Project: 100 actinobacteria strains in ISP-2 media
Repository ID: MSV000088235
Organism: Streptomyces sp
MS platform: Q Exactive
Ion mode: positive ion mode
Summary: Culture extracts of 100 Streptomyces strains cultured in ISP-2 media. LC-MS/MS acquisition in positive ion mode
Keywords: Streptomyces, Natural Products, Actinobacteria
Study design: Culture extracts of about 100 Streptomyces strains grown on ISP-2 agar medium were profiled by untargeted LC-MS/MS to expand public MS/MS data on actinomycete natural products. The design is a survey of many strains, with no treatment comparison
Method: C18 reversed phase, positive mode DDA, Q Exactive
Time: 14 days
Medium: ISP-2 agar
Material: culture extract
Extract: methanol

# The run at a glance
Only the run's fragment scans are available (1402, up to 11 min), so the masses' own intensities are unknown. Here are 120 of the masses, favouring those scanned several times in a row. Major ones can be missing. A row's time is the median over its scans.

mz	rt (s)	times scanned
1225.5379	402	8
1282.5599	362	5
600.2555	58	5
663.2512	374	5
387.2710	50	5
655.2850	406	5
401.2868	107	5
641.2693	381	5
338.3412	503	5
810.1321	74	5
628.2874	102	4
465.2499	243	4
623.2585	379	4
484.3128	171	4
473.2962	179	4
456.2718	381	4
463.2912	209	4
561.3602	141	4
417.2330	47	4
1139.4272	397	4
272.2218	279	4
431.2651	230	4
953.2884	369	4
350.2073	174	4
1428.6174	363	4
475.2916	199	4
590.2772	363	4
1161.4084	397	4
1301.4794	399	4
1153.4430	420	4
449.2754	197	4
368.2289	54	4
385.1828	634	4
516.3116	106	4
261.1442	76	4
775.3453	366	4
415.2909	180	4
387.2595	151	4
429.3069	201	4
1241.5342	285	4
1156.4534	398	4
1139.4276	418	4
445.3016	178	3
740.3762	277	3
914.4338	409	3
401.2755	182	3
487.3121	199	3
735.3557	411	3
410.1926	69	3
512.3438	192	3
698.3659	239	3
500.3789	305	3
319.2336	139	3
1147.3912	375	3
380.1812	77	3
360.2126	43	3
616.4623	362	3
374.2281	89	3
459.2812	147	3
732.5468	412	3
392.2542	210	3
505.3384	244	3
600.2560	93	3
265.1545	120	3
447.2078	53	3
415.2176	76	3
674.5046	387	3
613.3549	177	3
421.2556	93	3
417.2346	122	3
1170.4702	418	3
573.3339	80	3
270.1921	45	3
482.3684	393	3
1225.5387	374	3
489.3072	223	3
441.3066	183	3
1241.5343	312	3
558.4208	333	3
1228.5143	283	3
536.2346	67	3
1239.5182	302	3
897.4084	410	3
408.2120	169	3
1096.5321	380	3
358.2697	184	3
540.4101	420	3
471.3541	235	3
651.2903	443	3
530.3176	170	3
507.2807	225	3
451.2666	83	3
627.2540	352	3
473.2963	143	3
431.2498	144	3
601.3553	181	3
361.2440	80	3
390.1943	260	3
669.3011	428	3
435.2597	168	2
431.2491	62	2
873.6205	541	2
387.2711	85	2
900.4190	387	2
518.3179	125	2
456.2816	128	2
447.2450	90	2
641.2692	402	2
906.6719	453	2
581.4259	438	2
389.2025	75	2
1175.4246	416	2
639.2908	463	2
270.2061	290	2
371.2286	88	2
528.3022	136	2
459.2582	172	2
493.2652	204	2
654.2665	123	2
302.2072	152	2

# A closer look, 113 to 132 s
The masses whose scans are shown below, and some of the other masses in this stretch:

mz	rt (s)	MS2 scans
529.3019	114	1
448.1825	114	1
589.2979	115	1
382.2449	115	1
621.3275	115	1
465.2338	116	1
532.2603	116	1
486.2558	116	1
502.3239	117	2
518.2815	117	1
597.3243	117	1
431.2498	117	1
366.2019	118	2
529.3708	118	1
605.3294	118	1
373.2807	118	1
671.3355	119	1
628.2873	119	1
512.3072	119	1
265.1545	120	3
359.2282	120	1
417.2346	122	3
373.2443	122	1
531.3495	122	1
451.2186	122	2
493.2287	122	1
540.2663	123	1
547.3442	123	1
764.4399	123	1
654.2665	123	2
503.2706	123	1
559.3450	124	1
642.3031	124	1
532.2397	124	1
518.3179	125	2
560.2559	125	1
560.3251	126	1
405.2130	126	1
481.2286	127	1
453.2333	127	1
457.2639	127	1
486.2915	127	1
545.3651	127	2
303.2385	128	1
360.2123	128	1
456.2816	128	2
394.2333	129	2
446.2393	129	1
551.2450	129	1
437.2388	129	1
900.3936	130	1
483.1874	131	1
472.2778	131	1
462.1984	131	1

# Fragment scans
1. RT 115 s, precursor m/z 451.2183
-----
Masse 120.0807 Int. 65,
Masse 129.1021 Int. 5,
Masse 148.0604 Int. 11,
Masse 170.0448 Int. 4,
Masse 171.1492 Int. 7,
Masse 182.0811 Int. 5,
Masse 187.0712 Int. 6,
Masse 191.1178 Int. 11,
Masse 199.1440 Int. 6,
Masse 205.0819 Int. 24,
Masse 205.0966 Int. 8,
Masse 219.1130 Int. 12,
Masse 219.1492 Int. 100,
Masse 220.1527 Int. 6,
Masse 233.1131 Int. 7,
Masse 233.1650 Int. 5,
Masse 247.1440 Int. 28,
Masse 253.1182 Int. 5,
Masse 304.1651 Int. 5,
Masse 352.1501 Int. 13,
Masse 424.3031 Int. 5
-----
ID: Fragments: 352.1501 C16H22N3O6+, 247.1440 C14H19N2O2+, 219.1492 C13H19N2O+, 219.1130 C12H15N2O2+, 205.0819 C7H13N2O5+, 120.0807 C8H10N+. Likely formula C21H30N4O7 ([M+H]+, ion C21H31N4O7+).
Chance of each structure for C21H30N4O7 [M+H]+:
- 0.16 CC(C)C(NC(=O)C(N)Cc1ccccc1)C(=O)NCC(=O)NC(CCC(=O)O)C(=O)O (in silico)
- 0.84 something else

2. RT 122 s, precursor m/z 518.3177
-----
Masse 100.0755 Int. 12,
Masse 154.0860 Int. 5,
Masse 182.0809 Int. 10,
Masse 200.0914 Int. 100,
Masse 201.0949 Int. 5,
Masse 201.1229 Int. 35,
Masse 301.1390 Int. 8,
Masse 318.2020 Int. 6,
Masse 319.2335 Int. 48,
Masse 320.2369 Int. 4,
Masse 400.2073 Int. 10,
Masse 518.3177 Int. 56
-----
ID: Assigned ions: 319.2335 C14H31N4O4+, 200.0914 C9H14NO4+. Likely formula C23H43N5O8 ([M+H]+, ion C23H44N5O8+).
Chance of each structure for C23H43N5O8 [M+H]+:
- 0.09 NCCCCCN(O)C(=O)CCC(=O)NCCCCCN(O)C(=O)CCC(=O)NCCCCC(=O)O (in silico)
- 0.08 CC(C)C(NC(=O)CCC(=O)N(O)CCCCCNC(=O)CCC(=O)N(O)CCCCCN)C(=O)O (in silico)
- 0.83 something else

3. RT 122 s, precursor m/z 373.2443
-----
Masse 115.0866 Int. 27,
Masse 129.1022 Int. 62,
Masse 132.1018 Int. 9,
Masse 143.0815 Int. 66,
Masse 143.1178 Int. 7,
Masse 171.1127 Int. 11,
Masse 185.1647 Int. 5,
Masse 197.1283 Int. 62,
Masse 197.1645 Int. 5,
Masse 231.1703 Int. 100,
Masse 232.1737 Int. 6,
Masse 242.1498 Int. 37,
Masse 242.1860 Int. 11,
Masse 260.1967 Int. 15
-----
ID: Fragments: 231.1703 C11H23N2O3+, 143.0815 C6H11N2O2+. Likely formula C17H32N4O5 ([M+H]+, ion C17H33N4O5+).

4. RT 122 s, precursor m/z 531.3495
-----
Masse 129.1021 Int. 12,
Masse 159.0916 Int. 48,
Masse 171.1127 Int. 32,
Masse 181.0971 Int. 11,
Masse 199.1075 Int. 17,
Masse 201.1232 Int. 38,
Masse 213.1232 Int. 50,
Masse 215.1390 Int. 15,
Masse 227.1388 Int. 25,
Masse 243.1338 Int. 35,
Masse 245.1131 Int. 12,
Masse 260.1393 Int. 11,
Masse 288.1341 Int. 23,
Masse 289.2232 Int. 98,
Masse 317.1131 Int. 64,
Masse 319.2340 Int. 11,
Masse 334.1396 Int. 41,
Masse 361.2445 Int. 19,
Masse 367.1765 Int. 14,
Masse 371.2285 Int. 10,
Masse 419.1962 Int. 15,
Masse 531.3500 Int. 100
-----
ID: Likely formula C24H46N6O7 ([M+H]+, ion C24H47N6O7+). A better scan would help confirm this.
Chance of each structure for C24H46N6O7 [M+H]+:
- 0.06 CC(=O)NCCCCCNC(=O)CCC(=O)N(O)CCCCCNC(=O)CCC(=O)N(O)CCCCN (in silico)
- 0.04 CC(=O)N(O)CCCCCNC(=O)CCC(=O)N(O)CCCCCNC(=O)CCC(=O)NCCCCN (in silico)
- 0.90 something else

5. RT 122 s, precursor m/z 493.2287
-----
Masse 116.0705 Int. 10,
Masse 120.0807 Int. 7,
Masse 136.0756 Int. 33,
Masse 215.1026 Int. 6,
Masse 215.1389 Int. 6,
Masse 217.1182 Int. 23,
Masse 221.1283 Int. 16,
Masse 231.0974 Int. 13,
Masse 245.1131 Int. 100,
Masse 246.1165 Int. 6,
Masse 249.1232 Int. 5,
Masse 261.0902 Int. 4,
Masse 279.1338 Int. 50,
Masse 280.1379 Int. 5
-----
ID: Peaks explained: 279.1338 C14H19N2O4+, 245.1131 C10H17N2O5+. Best ion formula, uncertain: C23H33N4O8+.

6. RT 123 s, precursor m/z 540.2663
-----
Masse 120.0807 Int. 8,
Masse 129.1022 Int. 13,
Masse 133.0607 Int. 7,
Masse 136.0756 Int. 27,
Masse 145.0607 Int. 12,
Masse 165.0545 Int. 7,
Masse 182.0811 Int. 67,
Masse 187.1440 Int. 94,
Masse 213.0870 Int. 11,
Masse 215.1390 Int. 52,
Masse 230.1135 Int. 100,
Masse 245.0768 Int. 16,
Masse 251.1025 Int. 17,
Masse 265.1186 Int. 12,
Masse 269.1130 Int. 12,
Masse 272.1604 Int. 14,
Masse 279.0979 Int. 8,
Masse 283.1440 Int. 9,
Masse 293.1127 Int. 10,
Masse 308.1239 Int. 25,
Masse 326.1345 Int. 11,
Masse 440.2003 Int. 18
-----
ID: Fragments: 230.1135 C9H16N3O4+, 187.1440 C9H19N2O2+, 182.0811 C9H12NO3+. Best ion formula, uncertain: C24H38N5O9+.

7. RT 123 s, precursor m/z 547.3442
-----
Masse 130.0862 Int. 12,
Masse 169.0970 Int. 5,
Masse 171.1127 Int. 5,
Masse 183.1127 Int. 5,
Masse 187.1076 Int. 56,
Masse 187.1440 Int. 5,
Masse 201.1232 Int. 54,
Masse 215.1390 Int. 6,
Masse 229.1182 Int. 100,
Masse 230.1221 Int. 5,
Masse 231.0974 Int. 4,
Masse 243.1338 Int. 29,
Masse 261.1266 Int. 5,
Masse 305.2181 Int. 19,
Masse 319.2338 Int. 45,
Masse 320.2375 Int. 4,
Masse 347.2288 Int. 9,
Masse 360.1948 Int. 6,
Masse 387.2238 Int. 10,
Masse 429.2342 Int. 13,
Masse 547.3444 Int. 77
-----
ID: Peaks explained: 229.1182 C10H17N2O4+, 187.1076 C8H15N2O3+. Likely formula C24H46N6O8 ([M+H]+, ion C24H47N6O8+).
Chance of each structure for C24H46N6O8 [M+H]+:
- 0.09 CC(=O)N(O)CCCCN=C(O)CCC(=O)N(O)CCCCCN=C(O)CCC(=O)N(O)CCCCCN
- 0.06 NCCCCCN(O)C(=O)CCC(=O)NCCCCCN(O)C(=O)CCC(=O)NCCCCCN(O)C=O
- 0.03 CC(=O)N(O)CCCCCNC(=O)CCC(=O)N(O)CCCCCNC(=O)CCC(=O)N(O)CCCCN
- 0.82 something else

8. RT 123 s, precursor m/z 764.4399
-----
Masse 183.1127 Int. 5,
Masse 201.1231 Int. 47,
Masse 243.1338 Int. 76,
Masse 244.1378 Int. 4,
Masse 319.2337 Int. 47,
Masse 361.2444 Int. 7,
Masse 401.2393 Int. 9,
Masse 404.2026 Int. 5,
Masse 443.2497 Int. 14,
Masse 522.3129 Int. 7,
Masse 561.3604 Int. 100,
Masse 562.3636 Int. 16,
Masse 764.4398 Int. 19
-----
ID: Assigned ions: 361.2444 C16H33N4O5+, 319.2337 C14H31N4O4+, 243.1338 C11H19N2O4+, 201.1231 C9H17N2O3+. Likely formula C33H61N7O13 ([M+H]+, ion C33H62N7O13+).

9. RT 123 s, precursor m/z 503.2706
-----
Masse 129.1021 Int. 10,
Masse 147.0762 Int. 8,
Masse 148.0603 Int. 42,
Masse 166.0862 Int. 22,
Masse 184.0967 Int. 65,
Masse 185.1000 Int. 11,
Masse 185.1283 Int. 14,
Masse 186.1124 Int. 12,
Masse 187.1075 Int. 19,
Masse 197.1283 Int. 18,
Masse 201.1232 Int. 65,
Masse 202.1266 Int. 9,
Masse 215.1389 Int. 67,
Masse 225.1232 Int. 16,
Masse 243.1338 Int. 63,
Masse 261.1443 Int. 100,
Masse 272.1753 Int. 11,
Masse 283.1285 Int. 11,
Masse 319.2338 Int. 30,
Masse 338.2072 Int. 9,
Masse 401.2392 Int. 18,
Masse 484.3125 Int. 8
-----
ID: Assigned product ions: 261.1443 C11H21N2O5+, 215.1389 C10H19N2O3+. Best ion formula, uncertain: C22H39N4O9+.

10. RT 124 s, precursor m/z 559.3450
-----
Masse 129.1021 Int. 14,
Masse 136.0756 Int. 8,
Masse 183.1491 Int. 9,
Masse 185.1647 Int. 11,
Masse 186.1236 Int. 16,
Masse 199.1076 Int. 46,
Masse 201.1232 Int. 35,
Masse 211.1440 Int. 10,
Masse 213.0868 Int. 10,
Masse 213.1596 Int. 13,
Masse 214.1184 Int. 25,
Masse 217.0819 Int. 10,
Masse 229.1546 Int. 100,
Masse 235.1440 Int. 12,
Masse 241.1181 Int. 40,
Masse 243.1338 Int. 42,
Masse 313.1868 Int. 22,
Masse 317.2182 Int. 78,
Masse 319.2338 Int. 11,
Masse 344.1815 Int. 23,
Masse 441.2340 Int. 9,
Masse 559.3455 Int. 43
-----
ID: Fragment formulas: 317.2182 C14H29N4O4+, 229.1546 C11H21N2O3+. Likely formula C25H46N6O8 ([M+H]+, ion C25H47N6O8+).
Chance of each structure:
- 0.15 CC(=O)N(O)CCCCCNC(=O)CCC(=O)N(O)CCCCCNC(=O)CCC(=O)NCCCCNC=O as [M+H]+
- 0.09 CC(=O)N(O)CCCCCNC(=O)CCC(=O)N(O)CCCCCNC(=O)CCC(=O)NCCCCCN(O)O as [M+H-H2O]+
- 0.03 CC(=O)N(O)CCCCCNC(=O)CCC(=O)N(O)CC=CCCNC(=O)CCC(=O)N(O)CCCCCN as [M+H]+
- 0.73 something else

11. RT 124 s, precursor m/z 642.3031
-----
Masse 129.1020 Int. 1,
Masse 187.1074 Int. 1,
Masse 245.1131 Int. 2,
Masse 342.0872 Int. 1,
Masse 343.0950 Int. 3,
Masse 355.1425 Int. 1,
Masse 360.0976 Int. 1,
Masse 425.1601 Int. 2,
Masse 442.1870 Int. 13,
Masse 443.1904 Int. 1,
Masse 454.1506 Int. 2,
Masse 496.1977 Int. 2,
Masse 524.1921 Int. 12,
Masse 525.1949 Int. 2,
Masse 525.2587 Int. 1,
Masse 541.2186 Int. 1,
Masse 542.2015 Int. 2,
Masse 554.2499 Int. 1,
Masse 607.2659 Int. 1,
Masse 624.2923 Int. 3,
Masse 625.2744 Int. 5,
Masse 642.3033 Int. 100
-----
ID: Mass differences fit NH3 to 625.2744, H2O to 624.2923. Best ion formula, uncertain: C34H40N7O6+.

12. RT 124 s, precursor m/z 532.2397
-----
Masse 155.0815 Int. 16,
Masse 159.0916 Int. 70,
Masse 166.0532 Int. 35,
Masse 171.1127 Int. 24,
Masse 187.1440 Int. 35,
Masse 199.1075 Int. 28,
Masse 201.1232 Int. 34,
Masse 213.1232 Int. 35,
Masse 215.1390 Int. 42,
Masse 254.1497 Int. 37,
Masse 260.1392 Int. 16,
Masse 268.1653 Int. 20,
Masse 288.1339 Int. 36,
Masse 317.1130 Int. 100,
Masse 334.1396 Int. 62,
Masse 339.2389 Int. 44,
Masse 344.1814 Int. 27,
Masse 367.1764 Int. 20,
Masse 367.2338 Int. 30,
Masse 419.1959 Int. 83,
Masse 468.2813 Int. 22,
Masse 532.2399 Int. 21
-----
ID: Assigned product ions: 334.1396 C16H20N3O5+, 317.1130 C16H17N2O5+, 288.1339 C15H18N3O3+, 254.1497 C12H20N3O3+, 215.1390 C10H19N2O3+, 159.0916 C10H11N2+. Best ion formula, uncertain: C25H34N5O8+.
Chance of each structure for C25H33N5O8 [M+H]+:
- 0.06 CC(=O)NC(Cc1c[nH]c2ccccc12)C(=O)NC(C(=O)NC(C)C(=O)NC(CC(=O)O)C(=O)O)C(C)C
- 0.04 Cn1cccc1C(=O)NC1CC(C(=O)O)N(C(=O)CCCC(=O)N2CCC(NC(=O)C3CC3)C2C(=O)O)C1
- 0.03 CC(O)C(NC(=O)C1CCCN1)C(=O)NC(Cc1c[nH]c2ccccc12)C(=O)NC(CCC(=O)O)C(=O)O (in silico)
- 0.87 something else

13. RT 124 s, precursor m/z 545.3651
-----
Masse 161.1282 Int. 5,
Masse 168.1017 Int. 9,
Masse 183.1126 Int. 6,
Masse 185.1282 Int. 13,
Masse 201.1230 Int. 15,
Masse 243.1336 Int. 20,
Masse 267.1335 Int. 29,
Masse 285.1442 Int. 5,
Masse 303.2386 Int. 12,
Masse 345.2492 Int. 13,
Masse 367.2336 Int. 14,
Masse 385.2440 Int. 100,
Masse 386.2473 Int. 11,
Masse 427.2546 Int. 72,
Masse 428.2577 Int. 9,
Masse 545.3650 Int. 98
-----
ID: Fragments: 427.2546 C20H35N4O6+, 385.2440 C18H33N4O5+, 267.1335 C13H19N2O4+. Tentatively CC(=O)N(O)CCCCCNC(=O)CCC(=O)NCCCCCNC(=O)CCC(=O)N(O)CCCCCN or a related isomer (C25H48N6O7, [M+H]+).
Chance of each structure for C25H48N6O7 [M+H]+:
- 0.28 CC(=O)N(O)CCCCCNC(=O)CCC(=O)NCCCCCNC(=O)CCC(=O)N(O)CCCCCN
- 0.12 CC(=O)N(O)CCCCCNC(=O)CCC(=O)N(O)CCCCCNC(=O)CCC(=O)NCCCCCN
- 0.60 something else

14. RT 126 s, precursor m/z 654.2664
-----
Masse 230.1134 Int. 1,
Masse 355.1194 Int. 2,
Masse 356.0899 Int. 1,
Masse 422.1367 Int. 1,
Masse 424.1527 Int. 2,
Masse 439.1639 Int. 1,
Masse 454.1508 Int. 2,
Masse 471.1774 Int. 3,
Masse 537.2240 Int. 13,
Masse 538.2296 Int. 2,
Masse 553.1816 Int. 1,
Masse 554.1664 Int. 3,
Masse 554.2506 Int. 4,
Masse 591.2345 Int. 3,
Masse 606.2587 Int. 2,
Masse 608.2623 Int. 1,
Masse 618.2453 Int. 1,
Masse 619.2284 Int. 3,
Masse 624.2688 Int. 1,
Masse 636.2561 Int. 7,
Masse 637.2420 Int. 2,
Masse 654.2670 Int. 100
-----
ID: Mass differences fit NH3 to 637.2420, H2O to 636.2561, H2O + NH3 to 619.2284, 2 H2O to 618.2453. Formula candidates: C33H40N3O11+, score 0.47; C36H41NNaO9+, score 0.38. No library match.

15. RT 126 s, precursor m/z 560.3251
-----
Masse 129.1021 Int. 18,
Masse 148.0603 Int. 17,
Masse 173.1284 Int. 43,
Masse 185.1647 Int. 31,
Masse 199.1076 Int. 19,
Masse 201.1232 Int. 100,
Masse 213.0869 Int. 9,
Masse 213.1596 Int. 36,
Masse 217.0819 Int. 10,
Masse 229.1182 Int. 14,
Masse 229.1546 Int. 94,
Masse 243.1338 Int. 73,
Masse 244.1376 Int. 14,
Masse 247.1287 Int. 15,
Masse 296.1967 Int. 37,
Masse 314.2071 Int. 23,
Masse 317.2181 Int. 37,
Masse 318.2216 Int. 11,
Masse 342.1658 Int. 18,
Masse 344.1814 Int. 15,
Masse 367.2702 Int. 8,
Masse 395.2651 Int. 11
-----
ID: Assigned product ions: 229.1546 C11H21N2O3+, 201.1232 C9H17N2O3+. Likely formula C25H45N5O9 ([M+H]+, ion C25H46N5O9+).

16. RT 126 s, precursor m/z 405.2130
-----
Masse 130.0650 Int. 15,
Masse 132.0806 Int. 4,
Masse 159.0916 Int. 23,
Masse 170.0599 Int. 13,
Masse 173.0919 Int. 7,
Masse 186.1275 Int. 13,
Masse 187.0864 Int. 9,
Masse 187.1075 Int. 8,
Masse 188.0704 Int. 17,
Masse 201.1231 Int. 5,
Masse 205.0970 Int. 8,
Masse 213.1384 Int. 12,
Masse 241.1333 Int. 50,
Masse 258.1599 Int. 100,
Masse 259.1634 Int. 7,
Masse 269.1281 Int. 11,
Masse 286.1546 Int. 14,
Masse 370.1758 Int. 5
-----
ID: Fragments: 258.1599 C15H20N3O+, 241.1333 C15H17N2O+, 188.0704 C11H10NO2+, 159.0916 C10H11N2+. Tentatively CC(C)C(NC(=O)C(N)Cc1c[nH]c2ccccc12)C(=O)NC(C(=O)O)C(C)O or a related isomer (C20H28N4O5, [M+H]+).
Chance of each structure for C20H28N4O5 [M+H]+:
- 0.29 CC(C)C(NC(=O)C(N)Cc1c[nH]c2ccccc12)C(=O)NC(C(=O)O)C(C)O
- 0.71 something else

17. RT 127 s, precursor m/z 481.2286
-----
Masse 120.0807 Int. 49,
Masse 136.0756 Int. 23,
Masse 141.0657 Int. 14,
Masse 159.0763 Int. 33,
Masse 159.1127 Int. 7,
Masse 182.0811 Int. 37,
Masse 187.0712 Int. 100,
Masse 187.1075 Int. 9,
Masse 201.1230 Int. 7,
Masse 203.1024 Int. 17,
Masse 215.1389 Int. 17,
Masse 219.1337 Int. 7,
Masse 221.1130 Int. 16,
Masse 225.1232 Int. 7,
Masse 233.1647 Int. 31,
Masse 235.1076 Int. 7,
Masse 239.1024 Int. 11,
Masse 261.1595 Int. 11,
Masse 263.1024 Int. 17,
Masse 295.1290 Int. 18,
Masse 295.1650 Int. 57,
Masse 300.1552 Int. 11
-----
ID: Likely formula C22H32N4O8 ([M+H]+, ion C22H33N4O8+). A better scan would help confirm this.

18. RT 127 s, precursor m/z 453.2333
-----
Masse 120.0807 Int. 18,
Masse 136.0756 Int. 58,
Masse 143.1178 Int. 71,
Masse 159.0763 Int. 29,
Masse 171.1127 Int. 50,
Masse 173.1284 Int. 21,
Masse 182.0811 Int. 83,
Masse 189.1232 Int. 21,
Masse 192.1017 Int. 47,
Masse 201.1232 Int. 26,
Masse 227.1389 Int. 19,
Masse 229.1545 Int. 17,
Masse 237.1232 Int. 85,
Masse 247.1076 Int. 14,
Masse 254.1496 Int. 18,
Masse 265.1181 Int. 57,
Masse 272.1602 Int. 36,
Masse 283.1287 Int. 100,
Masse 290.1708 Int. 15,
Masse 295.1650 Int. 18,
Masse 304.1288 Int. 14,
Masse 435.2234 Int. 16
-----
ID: Mass differences fit H2O to 435.2234. Best ion formula, uncertain: C21H33N4O7+. Class: Polypeptides.

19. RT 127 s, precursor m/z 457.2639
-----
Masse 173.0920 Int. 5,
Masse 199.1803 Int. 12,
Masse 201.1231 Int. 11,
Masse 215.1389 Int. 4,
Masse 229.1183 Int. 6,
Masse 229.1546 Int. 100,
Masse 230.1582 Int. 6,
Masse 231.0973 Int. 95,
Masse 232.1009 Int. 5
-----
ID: Fragments: 231.0973 C9H15N2O5+, 229.1546 C11H21N2O3+. Best ion formula, uncertain: C21H37N4O7+.

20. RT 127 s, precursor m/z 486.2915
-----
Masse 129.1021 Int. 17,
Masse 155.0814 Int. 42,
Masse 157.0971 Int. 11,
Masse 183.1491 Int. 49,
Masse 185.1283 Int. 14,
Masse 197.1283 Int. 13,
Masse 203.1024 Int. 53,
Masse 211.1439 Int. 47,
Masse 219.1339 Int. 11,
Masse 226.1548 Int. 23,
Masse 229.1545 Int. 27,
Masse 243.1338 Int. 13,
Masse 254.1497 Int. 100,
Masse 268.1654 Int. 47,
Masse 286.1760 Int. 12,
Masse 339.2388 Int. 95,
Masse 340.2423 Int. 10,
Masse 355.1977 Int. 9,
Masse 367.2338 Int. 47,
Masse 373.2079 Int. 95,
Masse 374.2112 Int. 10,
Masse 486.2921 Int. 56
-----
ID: Likely formula C22H39N5O7 ([M+H]+, ion C22H40N5O7+). A better scan would help confirm this.

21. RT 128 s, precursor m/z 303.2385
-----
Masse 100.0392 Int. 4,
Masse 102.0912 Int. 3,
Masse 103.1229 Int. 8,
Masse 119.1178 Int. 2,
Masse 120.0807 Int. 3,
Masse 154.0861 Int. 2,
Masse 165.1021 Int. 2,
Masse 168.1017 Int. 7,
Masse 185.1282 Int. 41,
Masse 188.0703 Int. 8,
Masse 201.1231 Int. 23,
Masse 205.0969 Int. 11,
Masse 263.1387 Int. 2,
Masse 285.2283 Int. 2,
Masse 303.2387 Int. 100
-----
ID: Formula candidates: C14H31N4O3+, score 0.54. The first would be C14H30N4O3 as [M+H]+. Under C14H31N4O3+: fragments: 201.1231 C9H17N2O3+, 185.1282 C9H17N2O2+. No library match.

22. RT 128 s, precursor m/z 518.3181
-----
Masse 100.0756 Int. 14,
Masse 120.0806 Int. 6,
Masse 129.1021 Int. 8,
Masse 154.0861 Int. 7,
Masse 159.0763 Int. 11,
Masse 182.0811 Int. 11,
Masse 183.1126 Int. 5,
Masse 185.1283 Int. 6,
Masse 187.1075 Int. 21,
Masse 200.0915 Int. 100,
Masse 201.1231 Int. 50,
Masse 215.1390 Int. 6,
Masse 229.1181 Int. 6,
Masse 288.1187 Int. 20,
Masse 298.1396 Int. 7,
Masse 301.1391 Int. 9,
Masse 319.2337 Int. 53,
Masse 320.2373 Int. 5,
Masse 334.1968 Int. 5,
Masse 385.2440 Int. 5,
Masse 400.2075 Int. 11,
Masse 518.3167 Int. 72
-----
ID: Assigned product ions: 319.2337 C14H31N4O4+, 288.1187 C11H18N3O6+, 201.1231 C9H17N2O3+, 200.0915 C9H14NO4+, 187.1075 C8H15N2O3+, 100.0756 C5H10NO+. Likely formula C23H43N5O8 ([M+H]+, ion C23H44N5O8+).
Chance of each structure for C23H43N5O8 [M+H]+:
- 0.09 NCCCCCN(O)C(=O)CCC(=O)NCCCCCN(O)C(=O)CCC(=O)NCCCCC(=O)O (in silico)
- 0.08 CC(C)C(NC(=O)CCC(=O)N(O)CCCCCNC(=O)CCC(=O)N(O)CCCCCN)C(=O)O (in silico)
- 0.83 something else

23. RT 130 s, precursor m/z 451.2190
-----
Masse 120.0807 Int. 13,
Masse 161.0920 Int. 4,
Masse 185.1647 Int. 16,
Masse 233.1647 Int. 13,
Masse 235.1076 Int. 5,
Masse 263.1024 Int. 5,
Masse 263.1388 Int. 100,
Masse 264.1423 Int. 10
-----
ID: Peaks explained: 263.1388 C14H19N2O3+, 185.1647 C10H21N2O+. Likely formula C21H30N4O7 ([M+H]+, ion C21H31N4O7+).

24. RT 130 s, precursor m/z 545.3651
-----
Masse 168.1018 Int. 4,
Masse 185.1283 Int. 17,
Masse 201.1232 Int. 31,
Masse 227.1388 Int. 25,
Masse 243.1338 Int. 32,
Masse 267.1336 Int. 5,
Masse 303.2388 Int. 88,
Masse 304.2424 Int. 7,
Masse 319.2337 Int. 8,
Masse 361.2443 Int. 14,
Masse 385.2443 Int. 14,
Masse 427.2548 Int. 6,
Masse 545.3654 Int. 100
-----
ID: Fragment formulas: 385.2443 C18H33N4O5+, 303.2388 C14H31N4O3+, 243.1338 C11H19N2O4+, 227.1388 C11H19N2O3+, 201.1232 C9H17N2O3+, 185.1283 C9H17N2O2+. Likely formula C25H48N6O7 ([M+H]+, ion C25H49N6O7+).
Chance of each structure for C25H48N6O7 [M+H]+:
- 0.15 CC(=O)N(O)CCCCCNC(=O)CCC(=O)N(O)CCCCCNC(=O)CCC(=O)NCCCCCN
- 0.08 CC(=O)NCCCCCNC(=O)CCC(=O)N(O)CCCCCNC(=O)CCC(=O)N(O)CCCCCN
- 0.05 CC(=O)N(O)CCCCCNC(=O)CCC(=O)NCCCCCNC(=O)CCC(=O)N(O)CCCCCN
- 0.72 something else

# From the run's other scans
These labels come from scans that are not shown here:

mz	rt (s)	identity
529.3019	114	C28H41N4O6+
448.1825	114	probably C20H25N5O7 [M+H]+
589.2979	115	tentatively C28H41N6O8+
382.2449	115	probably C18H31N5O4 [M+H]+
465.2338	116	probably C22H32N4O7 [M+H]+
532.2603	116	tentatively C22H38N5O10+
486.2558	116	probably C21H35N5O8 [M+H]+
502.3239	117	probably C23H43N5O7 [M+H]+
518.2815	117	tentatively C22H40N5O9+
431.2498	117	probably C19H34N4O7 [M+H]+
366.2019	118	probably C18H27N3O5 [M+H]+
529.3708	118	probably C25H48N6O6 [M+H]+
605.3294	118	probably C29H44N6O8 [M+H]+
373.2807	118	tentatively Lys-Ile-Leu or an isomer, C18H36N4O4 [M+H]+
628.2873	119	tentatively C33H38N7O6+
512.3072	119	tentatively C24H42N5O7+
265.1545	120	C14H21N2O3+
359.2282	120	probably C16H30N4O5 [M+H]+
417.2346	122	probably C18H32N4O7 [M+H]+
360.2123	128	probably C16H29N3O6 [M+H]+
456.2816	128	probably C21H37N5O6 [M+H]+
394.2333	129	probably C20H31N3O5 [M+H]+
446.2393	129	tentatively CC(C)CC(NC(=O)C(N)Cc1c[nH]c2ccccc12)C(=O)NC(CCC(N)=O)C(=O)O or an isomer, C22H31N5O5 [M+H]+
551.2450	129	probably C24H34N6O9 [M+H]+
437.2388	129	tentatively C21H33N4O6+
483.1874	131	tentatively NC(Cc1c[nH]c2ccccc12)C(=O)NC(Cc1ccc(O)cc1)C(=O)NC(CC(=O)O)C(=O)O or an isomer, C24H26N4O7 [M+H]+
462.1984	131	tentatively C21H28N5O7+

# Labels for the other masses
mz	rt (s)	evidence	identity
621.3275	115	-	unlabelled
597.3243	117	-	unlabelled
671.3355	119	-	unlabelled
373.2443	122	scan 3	probably C17H32N4O5 [M+H]+
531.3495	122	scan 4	probably C24H46N6O7 [M+H]+
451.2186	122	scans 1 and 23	probably C21H30N4O7 [M+H]+
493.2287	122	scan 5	tentatively C23H33N4O8+
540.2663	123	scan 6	tentatively C24H38N5O9+
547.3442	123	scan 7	probably C24H46N6O8 [M+H]+
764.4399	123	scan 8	probably C33H61N7O13 [M+H]+
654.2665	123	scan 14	unlabelled
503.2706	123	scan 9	tentatively C22H39N4O9+
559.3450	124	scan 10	probably C25H46N6O8 [M+H]+
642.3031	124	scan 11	tentatively C34H40N7O6+
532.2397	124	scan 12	tentatively C25H34N5O8+
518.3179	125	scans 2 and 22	probably C23H43N5O8 [M+H]+
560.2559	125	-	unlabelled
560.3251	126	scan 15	probably C25H45N5O9 [M+H]+
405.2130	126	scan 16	tentatively CC(C)C(NC(=O)C(N)Cc1c[nH]c2ccccc12)C(=O)NC(C(=O)O)C(C)O or an isomer, C20H28N4O5 [M+H]+
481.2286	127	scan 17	probably C22H32N4O8 [M+H]+
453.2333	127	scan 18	tentatively C21H33N4O7+
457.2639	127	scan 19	tentatively C21H37N4O7+
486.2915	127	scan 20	probably C22H39N5O7 [M+H]+
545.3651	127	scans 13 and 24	tentatively CC(=O)N(O)CCCCCNC(=O)CCC(=O)NCCCCCNC(=O)CCC(=O)N(O)CCCCCN or an isomer, C25H48N6O7 [M+H]+
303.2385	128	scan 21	unlabelled
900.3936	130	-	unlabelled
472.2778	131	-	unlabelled